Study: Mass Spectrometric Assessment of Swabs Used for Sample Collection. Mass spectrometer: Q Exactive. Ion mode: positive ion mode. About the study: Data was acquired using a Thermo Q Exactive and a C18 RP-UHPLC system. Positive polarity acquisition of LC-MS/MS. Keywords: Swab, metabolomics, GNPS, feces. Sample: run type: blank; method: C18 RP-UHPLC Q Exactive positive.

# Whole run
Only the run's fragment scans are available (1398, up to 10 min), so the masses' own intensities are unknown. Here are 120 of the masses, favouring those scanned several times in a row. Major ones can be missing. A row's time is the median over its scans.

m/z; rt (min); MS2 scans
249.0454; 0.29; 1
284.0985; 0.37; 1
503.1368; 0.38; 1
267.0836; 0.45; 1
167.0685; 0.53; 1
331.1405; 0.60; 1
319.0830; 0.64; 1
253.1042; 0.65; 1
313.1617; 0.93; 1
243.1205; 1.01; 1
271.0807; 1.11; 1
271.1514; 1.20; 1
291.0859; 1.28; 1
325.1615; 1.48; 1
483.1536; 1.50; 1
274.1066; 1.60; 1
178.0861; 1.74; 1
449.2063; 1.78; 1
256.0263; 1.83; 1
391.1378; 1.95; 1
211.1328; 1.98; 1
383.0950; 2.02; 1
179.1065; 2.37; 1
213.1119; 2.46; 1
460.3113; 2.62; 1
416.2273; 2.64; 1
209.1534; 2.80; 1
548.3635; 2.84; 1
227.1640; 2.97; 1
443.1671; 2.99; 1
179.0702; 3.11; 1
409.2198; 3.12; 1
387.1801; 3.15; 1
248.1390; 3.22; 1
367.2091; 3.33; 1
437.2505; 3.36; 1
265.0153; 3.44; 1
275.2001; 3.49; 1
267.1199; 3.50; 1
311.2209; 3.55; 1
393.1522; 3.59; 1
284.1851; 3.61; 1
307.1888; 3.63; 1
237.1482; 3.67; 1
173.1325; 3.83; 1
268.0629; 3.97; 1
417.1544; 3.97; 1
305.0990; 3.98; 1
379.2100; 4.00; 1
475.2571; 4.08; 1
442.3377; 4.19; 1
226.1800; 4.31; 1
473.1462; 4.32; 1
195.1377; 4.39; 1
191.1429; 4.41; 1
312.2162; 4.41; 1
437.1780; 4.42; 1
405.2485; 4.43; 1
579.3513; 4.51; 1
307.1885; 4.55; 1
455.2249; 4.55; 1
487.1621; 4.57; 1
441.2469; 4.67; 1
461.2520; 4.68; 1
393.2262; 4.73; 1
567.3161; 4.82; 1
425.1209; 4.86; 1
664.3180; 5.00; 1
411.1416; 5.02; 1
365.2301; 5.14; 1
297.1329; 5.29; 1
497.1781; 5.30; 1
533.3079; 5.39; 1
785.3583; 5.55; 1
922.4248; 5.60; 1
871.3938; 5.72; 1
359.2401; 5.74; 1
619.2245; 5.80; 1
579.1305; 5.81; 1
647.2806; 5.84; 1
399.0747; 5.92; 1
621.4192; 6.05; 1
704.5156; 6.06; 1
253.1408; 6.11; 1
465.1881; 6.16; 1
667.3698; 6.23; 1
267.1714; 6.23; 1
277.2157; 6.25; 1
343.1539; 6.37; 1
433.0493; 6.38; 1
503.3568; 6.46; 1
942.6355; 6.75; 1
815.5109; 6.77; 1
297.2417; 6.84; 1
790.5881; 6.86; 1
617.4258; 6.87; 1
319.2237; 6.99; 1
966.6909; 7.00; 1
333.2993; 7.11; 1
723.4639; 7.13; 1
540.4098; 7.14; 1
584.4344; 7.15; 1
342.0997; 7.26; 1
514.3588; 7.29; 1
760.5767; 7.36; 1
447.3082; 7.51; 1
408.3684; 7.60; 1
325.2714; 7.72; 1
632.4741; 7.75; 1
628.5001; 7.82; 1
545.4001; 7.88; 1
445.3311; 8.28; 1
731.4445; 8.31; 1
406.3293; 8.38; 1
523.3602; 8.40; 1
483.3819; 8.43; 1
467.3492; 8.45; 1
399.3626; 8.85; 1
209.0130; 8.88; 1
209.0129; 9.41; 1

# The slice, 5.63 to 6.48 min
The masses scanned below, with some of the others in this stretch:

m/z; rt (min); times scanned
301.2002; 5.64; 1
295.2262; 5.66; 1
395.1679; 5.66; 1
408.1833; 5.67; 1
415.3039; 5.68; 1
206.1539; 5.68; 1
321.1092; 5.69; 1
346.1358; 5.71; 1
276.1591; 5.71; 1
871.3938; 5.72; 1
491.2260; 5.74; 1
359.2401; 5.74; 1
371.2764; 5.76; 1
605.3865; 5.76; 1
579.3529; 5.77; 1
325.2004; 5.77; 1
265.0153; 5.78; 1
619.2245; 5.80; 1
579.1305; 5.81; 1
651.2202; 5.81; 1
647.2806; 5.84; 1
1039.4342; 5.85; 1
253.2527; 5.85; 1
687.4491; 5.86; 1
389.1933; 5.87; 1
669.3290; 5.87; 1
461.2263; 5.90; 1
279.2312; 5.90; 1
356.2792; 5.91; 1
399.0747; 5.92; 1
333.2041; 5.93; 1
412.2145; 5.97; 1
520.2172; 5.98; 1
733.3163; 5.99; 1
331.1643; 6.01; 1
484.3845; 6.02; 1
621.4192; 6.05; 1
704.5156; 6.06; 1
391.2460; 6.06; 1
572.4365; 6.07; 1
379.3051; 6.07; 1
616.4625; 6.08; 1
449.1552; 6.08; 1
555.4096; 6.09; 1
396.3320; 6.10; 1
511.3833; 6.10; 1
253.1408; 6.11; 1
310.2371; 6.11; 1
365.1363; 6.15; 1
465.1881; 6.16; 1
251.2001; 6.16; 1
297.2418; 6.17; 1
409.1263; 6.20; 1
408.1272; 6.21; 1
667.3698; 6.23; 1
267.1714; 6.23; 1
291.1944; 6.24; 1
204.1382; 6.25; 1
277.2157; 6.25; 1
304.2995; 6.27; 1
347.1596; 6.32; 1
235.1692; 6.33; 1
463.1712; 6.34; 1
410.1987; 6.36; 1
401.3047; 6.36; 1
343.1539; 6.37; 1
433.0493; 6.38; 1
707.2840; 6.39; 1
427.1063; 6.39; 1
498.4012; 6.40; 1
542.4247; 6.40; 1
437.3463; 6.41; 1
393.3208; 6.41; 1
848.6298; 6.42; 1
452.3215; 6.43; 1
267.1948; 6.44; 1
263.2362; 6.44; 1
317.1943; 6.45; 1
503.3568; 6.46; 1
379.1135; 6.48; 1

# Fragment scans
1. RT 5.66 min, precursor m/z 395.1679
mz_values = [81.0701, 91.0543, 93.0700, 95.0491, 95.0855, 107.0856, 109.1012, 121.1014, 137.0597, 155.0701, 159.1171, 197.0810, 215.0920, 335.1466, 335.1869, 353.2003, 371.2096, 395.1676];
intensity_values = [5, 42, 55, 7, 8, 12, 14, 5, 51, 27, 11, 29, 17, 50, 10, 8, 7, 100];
Likely formula C18H28O8 ([M+Na]+, ion C18H28NaO8+).
Annotated peaks: 395.1676 = C18H28NaO8+ precursor; 335.1466 = C16H24NaO6+ (C2H4O2 lost); 215.0920 = C10H15O5+; 197.0810 = C10H13O4+; 159.1171 = C12H15+; 155.0701 = C8H11O3+; 137.0597 = C8H9O2+; 121.1014 = C9H13+; 109.1012 = C8H13+; 107.0856 = C8H11+; 95.0855 = C7H11+; 95.0491 = C6H7O+; 93.0700 = C7H9+; 91.0543 = C7H7+; 81.0701 = C6H9+

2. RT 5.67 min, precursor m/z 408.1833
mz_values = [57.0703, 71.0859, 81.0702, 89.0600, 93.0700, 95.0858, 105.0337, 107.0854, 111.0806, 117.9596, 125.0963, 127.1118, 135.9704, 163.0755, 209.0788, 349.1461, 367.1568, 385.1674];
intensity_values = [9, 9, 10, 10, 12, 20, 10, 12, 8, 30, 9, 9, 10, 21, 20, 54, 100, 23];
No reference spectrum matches. Candidate ion formulas, none certain: C21H30NO5S+, score 0.74. If right, neutral C21H29NO5S, [M+H]+. Assuming C21H30NO5S+: assigned product ions: 367.1568 C19H27O5S+, 349.1461 C19H25O4S+, 163.0755 C10H11O2+, 135.9704 C2H2NO4S+, 127.1118 C8H15O+, 125.0963 C8H13O+, 117.9596 C2NO3S+, 111.0806 C7H11O+, 107.0854 C8H11+, 105.0337 C7H5O+, 95.0858 C7H11+, 93.0700 C7H9+, 81.0702 C6H9+, 71.0859 C5H11+, 57.0703 C4H9+.

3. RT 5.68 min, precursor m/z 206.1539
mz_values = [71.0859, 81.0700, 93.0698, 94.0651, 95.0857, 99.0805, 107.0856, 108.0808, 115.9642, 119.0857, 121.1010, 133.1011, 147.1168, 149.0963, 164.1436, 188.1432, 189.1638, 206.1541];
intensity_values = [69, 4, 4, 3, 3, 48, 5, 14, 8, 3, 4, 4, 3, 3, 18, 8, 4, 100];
The ion is C13H20NO+.
Annotated peaks: 206.1541 = C13H20NO+ precursor; 188.1432 = C13H18N+ (H2O lost); 164.1436 = C11H18N+ (C2H2O lost); 149.0963 = C10H13O+ (C3H7N lost); 147.1168 = C11H15+ (C2H5NO lost); 133.1011 = C10H13+ (C3H7NO lost); 121.1010 = C9H13+ (C4H7NO lost); 119.0857 = C9H11+ (C4H9NO lost); 108.0808 = C7H10N+ (C6H10O lost); 107.0856 = C8H11+ (C5H9NO lost); 99.0805 = C6H11O+; 95.0857 = C7H11+; 94.0651 = C6H8N+; 93.0698 = C7H9+; 81.0700 = C6H9+; 71.0859 = C5H11+

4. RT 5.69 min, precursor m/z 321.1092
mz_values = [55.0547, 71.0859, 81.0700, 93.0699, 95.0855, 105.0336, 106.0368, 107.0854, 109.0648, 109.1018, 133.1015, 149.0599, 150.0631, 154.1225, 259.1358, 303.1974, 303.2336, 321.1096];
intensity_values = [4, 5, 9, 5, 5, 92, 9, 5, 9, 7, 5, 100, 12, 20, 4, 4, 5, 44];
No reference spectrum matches. Candidate ion formulas, none certain: C15H17N2O6+, score 0.09. Low-mass fragments fit 154.1225 C9H16NO+, 109.1018 C8H13+, 109.0648 C7H9O+, 95.0855 C7H11+, 93.0699 C7H9+, 81.0700 C6H9+, 71.0859 C5H11+.

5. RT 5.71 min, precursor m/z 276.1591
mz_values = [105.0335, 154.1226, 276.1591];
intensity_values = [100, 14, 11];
Likely formula C16H21NO3 ([M+H]+, ion C16H22NO3+).
Annotated peaks: 276.1591 = C16H22NO3+ precursor; 154.1226 = C9H16NO+; 105.0335 = C7H5O+

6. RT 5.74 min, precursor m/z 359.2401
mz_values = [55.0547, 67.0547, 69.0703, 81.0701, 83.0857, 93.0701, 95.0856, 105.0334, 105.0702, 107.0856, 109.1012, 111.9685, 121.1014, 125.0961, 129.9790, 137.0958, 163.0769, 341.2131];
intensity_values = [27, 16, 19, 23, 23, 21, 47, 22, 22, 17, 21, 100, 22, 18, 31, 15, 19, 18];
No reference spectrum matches. Formula: undetermined. Low-mass fragments fit 125.0961 C8H13O+, 121.1014 C9H13+, 109.1012 C8H13+, 107.0856 C8H11+, 105.0702 C8H9+, 95.0856 C7H11+, 93.0701 C7H9+, 83.0857 C6H11+, 81.0701 C6H9+, 69.0703 C5H9+, 67.0547 C5H7+, 55.0547 C4H7+.

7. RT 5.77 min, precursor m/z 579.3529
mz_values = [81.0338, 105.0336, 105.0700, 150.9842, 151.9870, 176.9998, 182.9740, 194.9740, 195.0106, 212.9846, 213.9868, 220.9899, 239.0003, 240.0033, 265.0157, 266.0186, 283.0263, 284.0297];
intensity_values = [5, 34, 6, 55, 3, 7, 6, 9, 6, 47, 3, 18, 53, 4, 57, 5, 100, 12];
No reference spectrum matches. Formula: undetermined. Low-mass fragments fit 105.0700 C8H9+, 81.0338 C5H5O+.

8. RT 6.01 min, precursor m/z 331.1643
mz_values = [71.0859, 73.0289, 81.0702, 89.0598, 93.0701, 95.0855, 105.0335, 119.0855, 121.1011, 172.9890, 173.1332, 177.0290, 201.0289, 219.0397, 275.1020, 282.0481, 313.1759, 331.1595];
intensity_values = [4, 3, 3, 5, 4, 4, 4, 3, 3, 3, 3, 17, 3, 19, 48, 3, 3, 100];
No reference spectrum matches. Candidate ion formulas, none certain: C18H23N2O4+, score 0.48. Neutral losses: C4H8 to 275.1020. Low-mass fragments fit 173.1332 C13H17+, 121.1011 C9H13+, 119.0855 C9H11+, 95.0855 C7H11+, 93.0701 C7H9+, 89.0598 C4H9O2+, 81.0702 C6H9+, 73.0289 C3H5O2+, 71.0859 C5H11+.

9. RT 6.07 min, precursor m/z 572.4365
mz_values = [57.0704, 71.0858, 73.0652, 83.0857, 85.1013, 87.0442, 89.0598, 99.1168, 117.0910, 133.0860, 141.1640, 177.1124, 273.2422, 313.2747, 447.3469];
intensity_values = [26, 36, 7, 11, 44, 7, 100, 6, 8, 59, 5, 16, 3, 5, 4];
[M+NH4]+ of C28H58O10; a weak lead is CCCCCCCCCCOCCOCCOCCOCCOCCOCCOCCOCCOCCO or something close to it.
Annotated peaks: 313.2747 = C19H37O3+; 177.1124 = C8H17O4+; 141.1640 = C10H21+; 133.0860 = C6H13O3+; 117.0910 = C6H13O2+; 99.1168 = C7H15+; 89.0598 = C4H9O2+; 87.0442 = C4H7O2+; 85.1013 = C6H13+; 83.0857 = C6H11+; 73.0652 = C4H9O+; 71.0858 = C5H11+; 57.0704 = C4H9+

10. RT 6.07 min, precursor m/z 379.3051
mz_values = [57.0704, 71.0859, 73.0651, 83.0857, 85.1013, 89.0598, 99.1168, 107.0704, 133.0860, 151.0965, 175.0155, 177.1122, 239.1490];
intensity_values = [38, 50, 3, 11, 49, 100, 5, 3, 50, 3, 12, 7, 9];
The ion is C20H43O6+.
Annotated peaks: 239.1490 = C10H23O6+; 177.1122 = C8H17O4+; 133.0860 = C6H13O3+; 99.1168 = C7H15+; 89.0598 = C4H9O2+; 85.1013 = C6H13+; 83.0857 = C6H11+; 71.0859 = C5H11+; 57.0704 = C4H9+

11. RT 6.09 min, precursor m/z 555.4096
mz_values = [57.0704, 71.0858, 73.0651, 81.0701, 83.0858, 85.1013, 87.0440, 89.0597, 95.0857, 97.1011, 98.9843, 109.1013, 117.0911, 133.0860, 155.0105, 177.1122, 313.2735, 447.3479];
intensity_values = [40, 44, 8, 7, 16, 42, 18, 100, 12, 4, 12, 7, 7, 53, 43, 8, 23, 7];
Elutes with scan 9, and together they fit one molecule, C28H58O10, as [M+NH4]+ there and [M+H]+ here. That would make the ion C28H59O10+.
Annotated peaks: 177.1122 = C8H17O4+; 133.0860 = C6H13O3+; 117.0911 = C6H13O2+; 109.1013 = C8H13+; 97.1011 = C7H13+; 95.0857 = C7H11+; 89.0597 = C4H9O2+; 87.0440 = C4H7O2+; 85.1013 = C6H13+; 83.0858 = C6H11+; 81.0701 = C6H9+; 73.0651 = C4H9O+; 71.0858 = C5H11+; 57.0704 = C4H9+
Chance of each structure for C28H58O10 [M+H]+: CCCCCCCCCCOCCOCCOCCOCCOCCOCCOCCOCCOCCO: 52%; CC(C)CCCCCCCOCCOCCOCCOCCOCCOCCOCCOCCOCCO: 6%; other: 42%

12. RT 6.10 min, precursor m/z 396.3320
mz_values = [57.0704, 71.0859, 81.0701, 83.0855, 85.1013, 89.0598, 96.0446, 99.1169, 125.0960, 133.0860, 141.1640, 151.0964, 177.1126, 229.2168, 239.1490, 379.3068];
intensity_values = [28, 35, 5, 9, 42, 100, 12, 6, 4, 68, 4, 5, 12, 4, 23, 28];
[M+NH4]+ of C20H42O6; a weak lead is 2-[2-[2-[2-(2-decoxyethoxy)ethoxy]ethoxy]ethoxy]ethanol, CCCCCCCCCCOCCOCCOCCOCCOCCO or something close to it.
Annotated peaks: 379.3068 = C20H43O6+ (NH3 lost); 239.1490 = C10H23O6+; 177.1126 = C8H17O4+; 151.0964 = C6H15O4+; 141.1640 = C10H21+; 133.0860 = C6H13O3+; 125.0960 = C8H13O+; 99.1169 = C7H15+; 89.0598 = C4H9O2+; 85.1013 = C6H13+; 83.0855 = C6H11+; 81.0701 = C6H9+; 71.0859 = C5H11+; 57.0704 = C4H9+

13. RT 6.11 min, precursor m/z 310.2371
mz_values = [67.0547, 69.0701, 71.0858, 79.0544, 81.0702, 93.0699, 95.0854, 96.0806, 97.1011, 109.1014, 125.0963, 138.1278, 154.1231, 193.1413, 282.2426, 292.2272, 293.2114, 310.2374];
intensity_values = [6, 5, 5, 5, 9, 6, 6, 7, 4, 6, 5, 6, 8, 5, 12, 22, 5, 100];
The ion is C18H32NO3+.
Annotated peaks: 310.2374 = C18H32NO3+ precursor; 293.2114 = C18H29O3+ (NH3 lost); 292.2272 = C18H30NO2+ (H2O lost); 282.2426 = C17H32NO2+ (CO lost); 154.1231 = C9H16NO+; 138.1278 = C9H16N+; 125.0963 = C8H13O+; 109.1014 = C8H13+; 97.1011 = C7H13+; 96.0806 = C6H10N+; 95.0854 = C7H11+; 93.0699 = C7H9+; 81.0702 = C6H9+; 79.0544 = C6H7+; 71.0858 = C5H11+; 69.0701 = C5H9+; 67.0547 = C5H7+

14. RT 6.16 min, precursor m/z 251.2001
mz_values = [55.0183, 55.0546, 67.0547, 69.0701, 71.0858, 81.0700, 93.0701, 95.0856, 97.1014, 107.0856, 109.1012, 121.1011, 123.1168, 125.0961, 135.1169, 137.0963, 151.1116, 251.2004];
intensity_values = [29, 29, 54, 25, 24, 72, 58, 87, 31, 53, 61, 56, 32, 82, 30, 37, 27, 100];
The ion is C16H27O2+.
Annotated peaks: 251.2004 = C16H27O2+ precursor; 151.1116 = C10H15O+; 137.0963 = C9H13O+; 135.1169 = C10H15+; 125.0961 = C8H13O+; 123.1168 = C9H15+; 121.1011 = C9H13+; 109.1012 = C8H13+; 107.0856 = C8H11+; 97.1014 = C7H13+; 95.0856 = C7H11+; 93.0701 = C7H9+; 81.0700 = C6H9+; 71.0858 = C5H11+; 69.0701 = C5H9+; 67.0547 = C5H7+; 55.0546 = C4H7+; 55.0183 = C3H3O+

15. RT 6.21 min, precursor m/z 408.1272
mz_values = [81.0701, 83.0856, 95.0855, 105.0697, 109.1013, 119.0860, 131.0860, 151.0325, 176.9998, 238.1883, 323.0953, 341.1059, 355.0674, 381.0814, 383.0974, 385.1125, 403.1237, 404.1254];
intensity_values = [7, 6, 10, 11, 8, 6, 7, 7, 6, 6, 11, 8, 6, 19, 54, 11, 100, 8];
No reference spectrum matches. Formula: undetermined. Low-mass fragments fit 131.0860 C10H11+, 119.0860 C9H11+, 109.1013 C8H13+, 105.0697 C8H9+, 95.0855 C7H11+, 83.0856 C6H11+, 81.0701 C6H9+.

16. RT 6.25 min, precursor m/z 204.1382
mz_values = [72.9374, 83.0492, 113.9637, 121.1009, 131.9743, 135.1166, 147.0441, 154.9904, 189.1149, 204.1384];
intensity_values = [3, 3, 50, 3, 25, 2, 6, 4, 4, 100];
Ion formula probably C13H18NO+.

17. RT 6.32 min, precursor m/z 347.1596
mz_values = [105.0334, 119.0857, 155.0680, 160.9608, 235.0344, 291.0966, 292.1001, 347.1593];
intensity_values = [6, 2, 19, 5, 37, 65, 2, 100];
Likely formula C14H29O6P ([M+Na]+, ion C14H29NaO6P+).
Annotated peaks: 347.1593 = C14H29NaO6P+ precursor; 291.0966 = C10H21NaO6P+ (C4H8 lost); 235.0344 = C6H13NaO6P+; 160.9608 = C2H3NaO5P+; 155.0680 = C6H12NaO3+; 105.0334 = C7H5O+
Chance of each structure for C14H29O6P [M+Na]+: CCCCOC(=O)COP(=O)(OCCCC)OCCCC (in silico): 17%; other: 83%

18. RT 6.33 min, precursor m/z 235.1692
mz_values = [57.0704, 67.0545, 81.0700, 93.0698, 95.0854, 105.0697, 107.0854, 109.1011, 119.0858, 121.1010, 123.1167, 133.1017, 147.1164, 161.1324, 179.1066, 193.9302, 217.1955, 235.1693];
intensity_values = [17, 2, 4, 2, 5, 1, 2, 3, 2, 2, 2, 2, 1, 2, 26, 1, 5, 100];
Likely formula C15H22O2 ([M+H]+, ion C15H23O2+).
Annotated peaks: 235.1693 = C15H23O2+ precursor; 179.1066 = C11H15O2+ (C4H8 lost); 161.1324 = C12H17+ (C3H6O2 lost); 147.1164 = C11H15+ (C4H8O2 lost); 133.1017 = C10H13+; 123.1167 = C9H15+; 121.1010 = C9H13+; 119.0858 = C9H11+; 109.1011 = C8H13+; 107.0854 = C8H11+; 105.0697 = C8H9+; 95.0854 = C7H11+; 93.0698 = C7H9+; 81.0700 = C6H9+; 67.0545 = C5H7+; 57.0704 = C4H9+
Chance of each structure for C15H22O2 [M+H]+: 3,5-Ditert-butyl-4-hydroxybenzaldehyde, CC(C)(C)c1cc(C=O)cc(C(C)(C)C)c1O: 22%; 3,5-Di-tert-butylsalicylaldehyde, CC(C)(C)c1cc(C=O)c(O)c(C(C)(C)C)c1: 13%; 3,5-Di-tert-butylbenzoic acid, CC(C)(C)c1cc(C(=O)O)cc(C(C)(C)C)c1: 4%; other: 61%

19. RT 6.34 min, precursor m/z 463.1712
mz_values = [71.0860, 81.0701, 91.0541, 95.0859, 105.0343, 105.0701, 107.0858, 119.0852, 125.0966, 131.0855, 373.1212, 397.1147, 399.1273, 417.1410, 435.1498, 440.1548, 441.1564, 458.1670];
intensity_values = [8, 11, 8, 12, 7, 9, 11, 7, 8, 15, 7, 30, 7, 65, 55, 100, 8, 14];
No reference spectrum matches. Formula: undetermined. Low-mass fragments fit 131.0855 C10H11+, 125.0966 C8H13O+, 119.0852 C9H11+, 107.0858 C8H11+, 105.0701 C8H9+, 95.0859 C7H11+, 91.0541 C7H7+, 81.0701 C6H9+, 71.0860 C5H11+.

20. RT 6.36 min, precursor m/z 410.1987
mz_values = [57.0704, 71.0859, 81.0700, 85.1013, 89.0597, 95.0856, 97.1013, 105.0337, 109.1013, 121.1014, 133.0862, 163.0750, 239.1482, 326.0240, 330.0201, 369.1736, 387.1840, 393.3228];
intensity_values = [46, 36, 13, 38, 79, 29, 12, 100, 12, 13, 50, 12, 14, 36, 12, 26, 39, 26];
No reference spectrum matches. Candidate ion formulas, none certain: C21H32NO5S+, score 0.25. Low-mass fragments fit 133.0862 C6H13O3+, 121.1014 C9H13+, 109.1013 C8H13+, 97.1013 C7H13+, 95.0856 C7H11+, 89.0597 C4H9O2+, 85.1013 C6H13+, 81.0700 C6H9+, 71.0859 C5H11+, 57.0704 C4H9+.

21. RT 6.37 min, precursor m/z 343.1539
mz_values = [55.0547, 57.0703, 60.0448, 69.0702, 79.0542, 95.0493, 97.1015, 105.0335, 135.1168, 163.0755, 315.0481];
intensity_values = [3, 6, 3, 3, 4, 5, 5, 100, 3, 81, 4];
The ion is C20H23O5+. Class: Benzene and substituted derivatives.
Annotated peaks: 163.0755 = C10H11O2+; 105.0335 = C7H5O+; 97.1015 = C7H13+; 95.0493 = C6H7O+; 57.0703 = C4H9+

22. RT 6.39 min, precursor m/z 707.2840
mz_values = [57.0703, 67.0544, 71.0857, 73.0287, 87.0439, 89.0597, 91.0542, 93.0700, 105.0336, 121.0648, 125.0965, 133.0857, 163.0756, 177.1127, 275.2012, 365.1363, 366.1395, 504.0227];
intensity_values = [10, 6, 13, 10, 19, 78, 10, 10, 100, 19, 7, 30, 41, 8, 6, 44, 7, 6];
Ion formula probably C40H44NaO10+. Another ion of the same compound would help confirm this.
Annotated peaks: 365.1363 = C20H22NaO5+; 275.2012 = C18H27O2+; 163.0756 = C10H11O2+; 125.0965 = C8H13O+; 121.0648 = C8H9O+; 105.0336 = C7H5O+; 93.0700 = C7H9+; 91.0542 = C7H7+; 87.0439 = C4H7O2+; 73.0287 = C3H5O2+; 71.0857 = C5H11+; 67.0544 = C5H7+; 57.0703 = C4H9+

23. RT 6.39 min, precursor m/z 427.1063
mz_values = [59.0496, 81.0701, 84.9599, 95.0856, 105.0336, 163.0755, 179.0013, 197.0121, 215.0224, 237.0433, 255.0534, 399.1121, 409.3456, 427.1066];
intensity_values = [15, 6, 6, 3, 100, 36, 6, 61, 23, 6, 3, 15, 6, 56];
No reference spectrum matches. Candidate ion formulas, none certain: C19H23O9S+, score 0.14. Neutral losses: CO to 399.1121. Low-mass fragments fit 81.0701 C6H9+, 59.0496 C3H7O+.

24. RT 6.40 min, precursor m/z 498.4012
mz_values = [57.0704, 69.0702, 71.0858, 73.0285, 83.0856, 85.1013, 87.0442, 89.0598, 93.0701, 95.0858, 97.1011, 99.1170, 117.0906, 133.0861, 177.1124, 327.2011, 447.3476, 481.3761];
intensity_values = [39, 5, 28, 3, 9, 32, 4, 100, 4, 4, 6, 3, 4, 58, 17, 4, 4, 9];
Likely formula C25H52O8 ([M+NH4]+, ion C25H56NO8+).
Annotated peaks: 177.1124 = C8H17O4+; 133.0861 = C6H13O3+; 117.0906 = C6H13O2+; 97.1011 = C7H13+; 93.0701 = C7H9+; 89.0598 = C4H9O2+; 87.0442 = C4H7O2+; 85.1013 = C6H13+; 83.0856 = C6H11+; 71.0858 = C5H11+; 69.0702 = C5H9+; 57.0704 = C4H9+
Chance of each structure for C25H52O8 [M+NH4]+: CCCCCCCCCCCOCCOCCOCCOCCOCCOCCOCCO: 47%; other: 53%

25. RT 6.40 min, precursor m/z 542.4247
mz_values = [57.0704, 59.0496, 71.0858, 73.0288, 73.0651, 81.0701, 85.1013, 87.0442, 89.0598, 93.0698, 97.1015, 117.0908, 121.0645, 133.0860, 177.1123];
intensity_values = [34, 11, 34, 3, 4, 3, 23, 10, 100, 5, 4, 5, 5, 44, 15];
[M+NH4]+ of C27H56O9; a weak lead is CCCCCCCCCCCOCCOCCOCCOCCOCCOCCOCCOCCO or something close to it.
Annotated peaks: 177.1123 = C8H17O4+; 133.0860 = C6H13O3+; 121.0645 = C8H9O+; 117.0908 = C6H13O2+; 97.1015 = C7H13+; 93.0698 = C7H9+; 89.0598 = C4H9O2+; 87.0442 = C4H7O2+; 85.1013 = C6H13+; 73.0651 = C4H9O+; 71.0858 = C5H11+; 59.0496 = C3H7O+; 57.0704 = C4H9+

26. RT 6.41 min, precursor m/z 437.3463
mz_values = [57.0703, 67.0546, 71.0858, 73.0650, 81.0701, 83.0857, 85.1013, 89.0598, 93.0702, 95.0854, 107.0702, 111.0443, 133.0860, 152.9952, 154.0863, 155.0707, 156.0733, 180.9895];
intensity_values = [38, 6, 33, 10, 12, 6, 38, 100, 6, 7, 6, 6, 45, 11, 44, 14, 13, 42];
[M+H]+ of C23H48O7; a weak lead is CCCCCCCCCCCOCCOCCOCCOCCOCCOCCO or something close to it. A better scan would help confirm this.
Annotated peaks: 155.0707 = C8H11O3+; 133.0860 = C6H13O3+; 111.0443 = C6H7O2+; 107.0702 = C4H11O3+; 95.0854 = C7H11+; 93.0702 = C7H9+; 89.0598 = C4H9O2+; 85.1013 = C6H13+; 83.0857 = C6H11+; 81.0701 = C6H9+; 73.0650 = C4H9O+; 71.0858 = C5H11+; 67.0546 = C5H7+; 57.0703 = C4H9+

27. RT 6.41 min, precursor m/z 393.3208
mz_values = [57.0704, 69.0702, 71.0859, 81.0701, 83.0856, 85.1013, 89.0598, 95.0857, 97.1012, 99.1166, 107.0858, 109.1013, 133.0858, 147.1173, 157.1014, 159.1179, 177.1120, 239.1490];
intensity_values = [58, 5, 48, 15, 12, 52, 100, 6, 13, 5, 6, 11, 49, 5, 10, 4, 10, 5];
[M+H]+ of C21H44O6; a weak lead is 2-[2-[2-[2-(2-undecoxyethoxy)ethoxy]ethoxy]ethoxy]ethanol, CCCCCCCCCCCOCCOCCOCCOCCOCCO or something close to it.
Annotated peaks: 239.1490 = C10H23O6+; 159.1179 = C12H15+; 157.1014 = C12H13+; 147.1173 = C11H15+; 109.1013 = C8H13+; 107.0858 = C8H11+; 99.1166 = C7H15+; 97.1012 = C7H13+; 95.0857 = C7H11+; 85.1013 = C6H13+; 83.0856 = C6H11+; 81.0701 = C6H9+; 71.0859 = C5H11+; 69.0702 = C5H9+; 57.0704 = C4H9+

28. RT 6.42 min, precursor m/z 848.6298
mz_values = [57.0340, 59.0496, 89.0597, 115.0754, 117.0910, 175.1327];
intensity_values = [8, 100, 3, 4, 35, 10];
Likely CC(O)COC(C)COC(C)COC(C)COC(C)COC(C)COC(C)COC(C)COC(C)COC(C)COC(C)COC(C)COC(C)COC(C)CO (C42H86O15, [M+NH4]+).
Annotated peaks: 175.1327 = C9H19O3+; 117.0910 = C6H13O2+; 115.0754 = C6H11O2+; 59.0496 = C3H7O+; 57.0340 = C3H5O+
Chance of each structure for C42H86O15 [M+NH4]+: CC(O)COC(C)COC(C)COC(C)COC(C)COC(C)COC(C)COC(C)COC(C)COC(C)COC(C)COC(C)COC(C)COC(C)CO: 78%; other: 22%

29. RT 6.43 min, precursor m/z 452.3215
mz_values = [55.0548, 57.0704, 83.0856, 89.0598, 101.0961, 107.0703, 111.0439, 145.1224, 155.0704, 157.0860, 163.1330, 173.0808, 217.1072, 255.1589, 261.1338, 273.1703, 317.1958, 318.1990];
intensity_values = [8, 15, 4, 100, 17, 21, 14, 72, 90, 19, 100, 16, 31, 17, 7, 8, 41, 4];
Likely Bis[2-(2-butoxyethoxy)ethyl] hexandioate, CCCCOCCOCCOC(=O)CCCCC(=O)OCCOCCOCCCC (C22H42O8, [M+NH4]+).
Annotated peaks: 217.1072 = C10H17O5+; 173.0808 = C8H13O4+; 163.1330 = C8H19O3+ (piece *OCCOCCOCCCC); 157.0860 = C8H13O3+; 155.0704 = C8H11O3+; 145.1224 = C8H17O2+ (piece *CCOCCOCCCC); 111.0439 = C6H7O2+; 107.0703 = C4H11O3+; 101.0961 = C6H13O+ (piece *CCOCCCC); 89.0598 = C4H9O2+; 83.0856 = C6H11+; 57.0704 = C4H9+ (piece *CCCC); 55.0548 = C4H7+
Chance of each structure for C22H42O8 [M+NH4]+: Bis[2-(2-butoxyethoxy)ethyl] hexandioate, CCCCOCCOCCOC(=O)CCCCC(=O)OCCOCCOCCCC: 71%; bis[2-(2-butoxyethoxy)ethyl] 2-propylpropanedioate, CCCCOCCOCCOC(=O)C(CCC)C(=O)OCCOCCOCCCC: 3%; other: 26%

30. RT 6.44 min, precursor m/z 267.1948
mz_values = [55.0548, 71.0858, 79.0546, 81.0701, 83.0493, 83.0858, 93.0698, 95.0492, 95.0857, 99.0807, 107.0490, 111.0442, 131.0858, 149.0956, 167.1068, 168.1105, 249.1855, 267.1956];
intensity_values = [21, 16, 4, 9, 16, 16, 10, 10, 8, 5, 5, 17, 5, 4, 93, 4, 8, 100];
The ion is C16H27O3+.
Annotated peaks: 267.1956 = C16H27O3+ precursor; 249.1855 = C16H25O2+ (H2O lost); 167.1068 = C10H15O2+; 149.0956 = C10H13O+; 131.0858 = C10H11+; 111.0442 = C6H7O2+; 107.0490 = C7H7O+; 99.0807 = C6H11O+; 95.0857 = C7H11+; 95.0492 = C6H7O+; 93.0698 = C7H9+; 83.0858 = C6H11+; 83.0493 = C5H7O+; 81.0701 = C6H9+; 79.0546 = C6H7+; 71.0858 = C5H11+; 55.0548 = C4H7+

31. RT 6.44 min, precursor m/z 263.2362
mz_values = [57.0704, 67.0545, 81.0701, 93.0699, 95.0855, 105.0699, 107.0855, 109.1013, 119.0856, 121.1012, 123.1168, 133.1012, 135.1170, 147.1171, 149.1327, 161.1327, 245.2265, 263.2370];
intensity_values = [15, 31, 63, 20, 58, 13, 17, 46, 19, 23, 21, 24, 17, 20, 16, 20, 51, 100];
The ion is C18H31O+.
Annotated peaks: 263.2370 = C18H31O+ precursor; 245.2265 = C18H29+ (H2O lost); 161.1327 = C12H17+; 149.1327 = C11H17+; 147.1171 = C11H15+; 135.1170 = C10H15+; 133.1012 = C10H13+; 123.1168 = C9H15+; 121.1012 = C9H13+; 119.0856 = C9H11+; 109.1013 = C8H13+; 107.0855 = C8H11+; 105.0699 = C8H9+; 95.0855 = C7H11+; 93.0699 = C7H9+; 81.0701 = C6H9+; 67.0545 = C5H7+; 57.0704 = C4H9+

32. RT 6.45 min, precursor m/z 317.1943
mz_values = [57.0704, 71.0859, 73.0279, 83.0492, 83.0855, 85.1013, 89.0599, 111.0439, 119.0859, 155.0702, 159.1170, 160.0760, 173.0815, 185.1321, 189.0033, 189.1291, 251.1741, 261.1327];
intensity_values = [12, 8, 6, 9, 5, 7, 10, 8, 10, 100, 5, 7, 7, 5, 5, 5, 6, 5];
Ion formula probably C16H29O6+.
Annotated peaks: 261.1327 = C12H21O6+ (C4H8 lost); 185.1321 = C14H17+; 173.0815 = C8H13O4+; 159.1170 = C12H15+; 155.0702 = C8H11O3+; 119.0859 = C9H11+; 111.0439 = C6H7O2+; 89.0599 = C4H9O2+; 85.1013 = C6H13+; 83.0855 = C6H11+; 83.0492 = C5H7O+; 73.0279 = C3H5O2+; 71.0859 = C5H11+; 57.0704 = C4H9+
Chance of each structure for C16H30O7 [M+H-H2O]+: 6-[2-[2-(2-butoxyethoxy)ethoxy]ethoxy]-6-oxohexanoic acid, CCCCOCCOCCOCCOC(=O)CCCCC(=O)O: 18%; CCCCOCCOCCOC(=O)CCCCC(=O)OCCO (in silico): 6%; other: 76%

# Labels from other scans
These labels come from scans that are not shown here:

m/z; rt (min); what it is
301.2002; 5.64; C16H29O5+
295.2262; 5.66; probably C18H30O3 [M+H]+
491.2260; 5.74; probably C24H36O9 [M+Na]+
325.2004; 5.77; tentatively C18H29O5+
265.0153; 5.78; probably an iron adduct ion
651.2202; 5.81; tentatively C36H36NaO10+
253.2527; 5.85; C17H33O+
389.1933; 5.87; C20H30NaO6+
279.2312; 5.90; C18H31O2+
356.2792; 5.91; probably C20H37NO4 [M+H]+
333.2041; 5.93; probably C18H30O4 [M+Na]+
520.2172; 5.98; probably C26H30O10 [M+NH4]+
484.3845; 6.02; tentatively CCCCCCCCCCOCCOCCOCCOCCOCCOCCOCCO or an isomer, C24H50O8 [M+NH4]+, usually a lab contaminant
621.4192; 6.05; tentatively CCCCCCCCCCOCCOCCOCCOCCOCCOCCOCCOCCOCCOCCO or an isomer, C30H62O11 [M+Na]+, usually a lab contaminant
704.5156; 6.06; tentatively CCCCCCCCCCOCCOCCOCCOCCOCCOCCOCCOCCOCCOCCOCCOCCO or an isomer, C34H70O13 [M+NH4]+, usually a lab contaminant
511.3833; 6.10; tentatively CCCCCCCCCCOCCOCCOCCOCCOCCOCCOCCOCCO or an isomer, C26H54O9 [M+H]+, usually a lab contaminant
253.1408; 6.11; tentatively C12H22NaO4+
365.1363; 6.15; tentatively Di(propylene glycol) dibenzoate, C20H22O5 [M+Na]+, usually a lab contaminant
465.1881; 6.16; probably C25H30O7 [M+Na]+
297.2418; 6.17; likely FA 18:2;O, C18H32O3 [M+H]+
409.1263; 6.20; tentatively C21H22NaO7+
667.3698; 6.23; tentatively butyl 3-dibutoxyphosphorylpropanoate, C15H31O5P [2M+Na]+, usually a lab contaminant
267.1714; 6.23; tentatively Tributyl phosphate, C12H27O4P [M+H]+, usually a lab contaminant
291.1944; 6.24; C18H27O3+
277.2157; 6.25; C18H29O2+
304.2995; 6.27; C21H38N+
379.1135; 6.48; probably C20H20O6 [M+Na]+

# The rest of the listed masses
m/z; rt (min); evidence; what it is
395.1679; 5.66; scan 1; probably C18H28O8 [M+Na]+
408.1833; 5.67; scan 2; not assigned
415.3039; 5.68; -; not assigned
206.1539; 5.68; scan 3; C13H20NO+
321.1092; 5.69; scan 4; not assigned
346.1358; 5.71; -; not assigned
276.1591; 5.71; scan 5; probably C16H21NO3 [M+H]+
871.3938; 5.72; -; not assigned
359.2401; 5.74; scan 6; not assigned
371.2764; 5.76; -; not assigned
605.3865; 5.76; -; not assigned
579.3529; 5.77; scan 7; not assigned
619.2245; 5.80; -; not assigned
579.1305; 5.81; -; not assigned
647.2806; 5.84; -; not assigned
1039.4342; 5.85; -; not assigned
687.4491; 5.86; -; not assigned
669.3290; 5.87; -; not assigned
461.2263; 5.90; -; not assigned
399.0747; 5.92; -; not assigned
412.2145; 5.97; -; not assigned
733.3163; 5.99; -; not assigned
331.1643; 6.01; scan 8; not assigned
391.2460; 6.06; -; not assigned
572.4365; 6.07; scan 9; tentatively CCCCCCCCCCOCCOCCOCCOCCOCCOCCOCCOCCOCCO or an isomer, C28H58O10 [M+NH4]+, usually a lab contaminant
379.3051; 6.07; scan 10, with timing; probably [M+H]+ of the molecule that gives 396.3320 (C20H42O6), usually a lab contaminant
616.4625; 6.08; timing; probably [M+NH4]+ of the molecule that gives 621.4192 (tentatively CCCCCCCCCCOCCOCCOCCOCCOCCOCCOCCOCCOCCOCCO or an isomer), usually a lab contaminant
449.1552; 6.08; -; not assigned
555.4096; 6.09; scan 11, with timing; probably [M+H]+ of the molecule that gives 572.4365 (tentatively CCCCCCCCCCOCCOCCOCCOCCOCCOCCOCCOCCOCCO or an isomer), usually a lab contaminant
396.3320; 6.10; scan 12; tentatively 2-[2-[2-[2-(2-decoxyethoxy)ethoxy]ethoxy]ethoxy]ethanol or an isomer, C20H42O6 [M+NH4]+, usually a lab contaminant
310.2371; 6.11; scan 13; C18H32NO3+
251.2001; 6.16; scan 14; C16H27O2+
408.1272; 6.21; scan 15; not assigned
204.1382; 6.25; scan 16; tentatively C13H18NO+
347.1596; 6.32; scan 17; probably C14H29O6P [M+Na]+
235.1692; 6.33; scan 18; probably C15H22O2 [M+H]+
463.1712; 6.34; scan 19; not assigned
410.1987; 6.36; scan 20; not assigned
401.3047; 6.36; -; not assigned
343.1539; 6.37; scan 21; C20H23O5+
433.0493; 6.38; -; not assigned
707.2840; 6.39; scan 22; tentatively C40H44NaO10+
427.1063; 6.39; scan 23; not assigned
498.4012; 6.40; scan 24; probably C25H52O8 [M+NH4]+
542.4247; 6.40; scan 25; tentatively CCCCCCCCCCCOCCOCCOCCOCCOCCOCCOCCOCCO or an isomer, C27H56O9 [M+NH4]+, usually a lab contaminant
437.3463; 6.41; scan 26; tentatively CCCCCCCCCCCOCCOCCOCCOCCOCCOCCO or an isomer, C23H48O7 [M+H]+, usually a lab contaminant
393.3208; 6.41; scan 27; tentatively 2-[2-[2-[2-(2-undecoxyethoxy)ethoxy]ethoxy]ethoxy]ethanol or an isomer, C21H44O6 [M+H]+, usually a lab contaminant
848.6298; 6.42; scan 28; likely CC(O)COC(C)COC(C)COC(C)COC(C)COC(C)COC(C)COC(C)COC(C)COC(C)COC(C)COC(C)COC(C)COC(C)CO, C42H86O15 [M+NH4]+, usually a lab contaminant
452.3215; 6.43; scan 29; likely Bis[2-(2-butoxyethoxy)ethyl] hexandioate, C22H42O8 [M+NH4]+, usually a lab contaminant
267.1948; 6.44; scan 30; C16H27O3+
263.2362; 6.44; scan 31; C18H31O+
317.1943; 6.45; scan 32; tentatively C16H29O6+
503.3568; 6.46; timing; probably [M+Na]+ of the molecule that gives 498.4012 (C25H52O8)

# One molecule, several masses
- At 6.05 min, 2 masses probably come from one molecule, tentatively CCCCCCCCCCOCCOCCOCCOCCOCCOCCOCCOCCOCCOCCO or an isomer (C30H62O11), usually a lab contaminant: 621.4192 [M+Na]+ and 616.4625 [M+NH4]+.
- At 6.07 min, 2 masses probably come from one molecule, tentatively CCCCCCCCCCOCCOCCOCCOCCOCCOCCOCCOCCOCCO or an isomer (C28H58O10), usually a lab contaminant: 572.4365 [M+NH4]+ and 555.4096 [M+H]+.
- At 6.10 min, 2 masses probably come from one molecule, tentatively 2-[2-[2-[2-(2-decoxyethoxy)ethoxy]ethoxy]ethoxy]ethanol or an isomer (C20H42O6), usually a lab contaminant: 396.3320 [M+NH4]+ and 379.3051 [M+H]+.
- At 6.40 min, 2 masses probably come from one molecule, C25H52O8: 498.4012 [M+NH4]+ and 503.3568 [M+Na]+.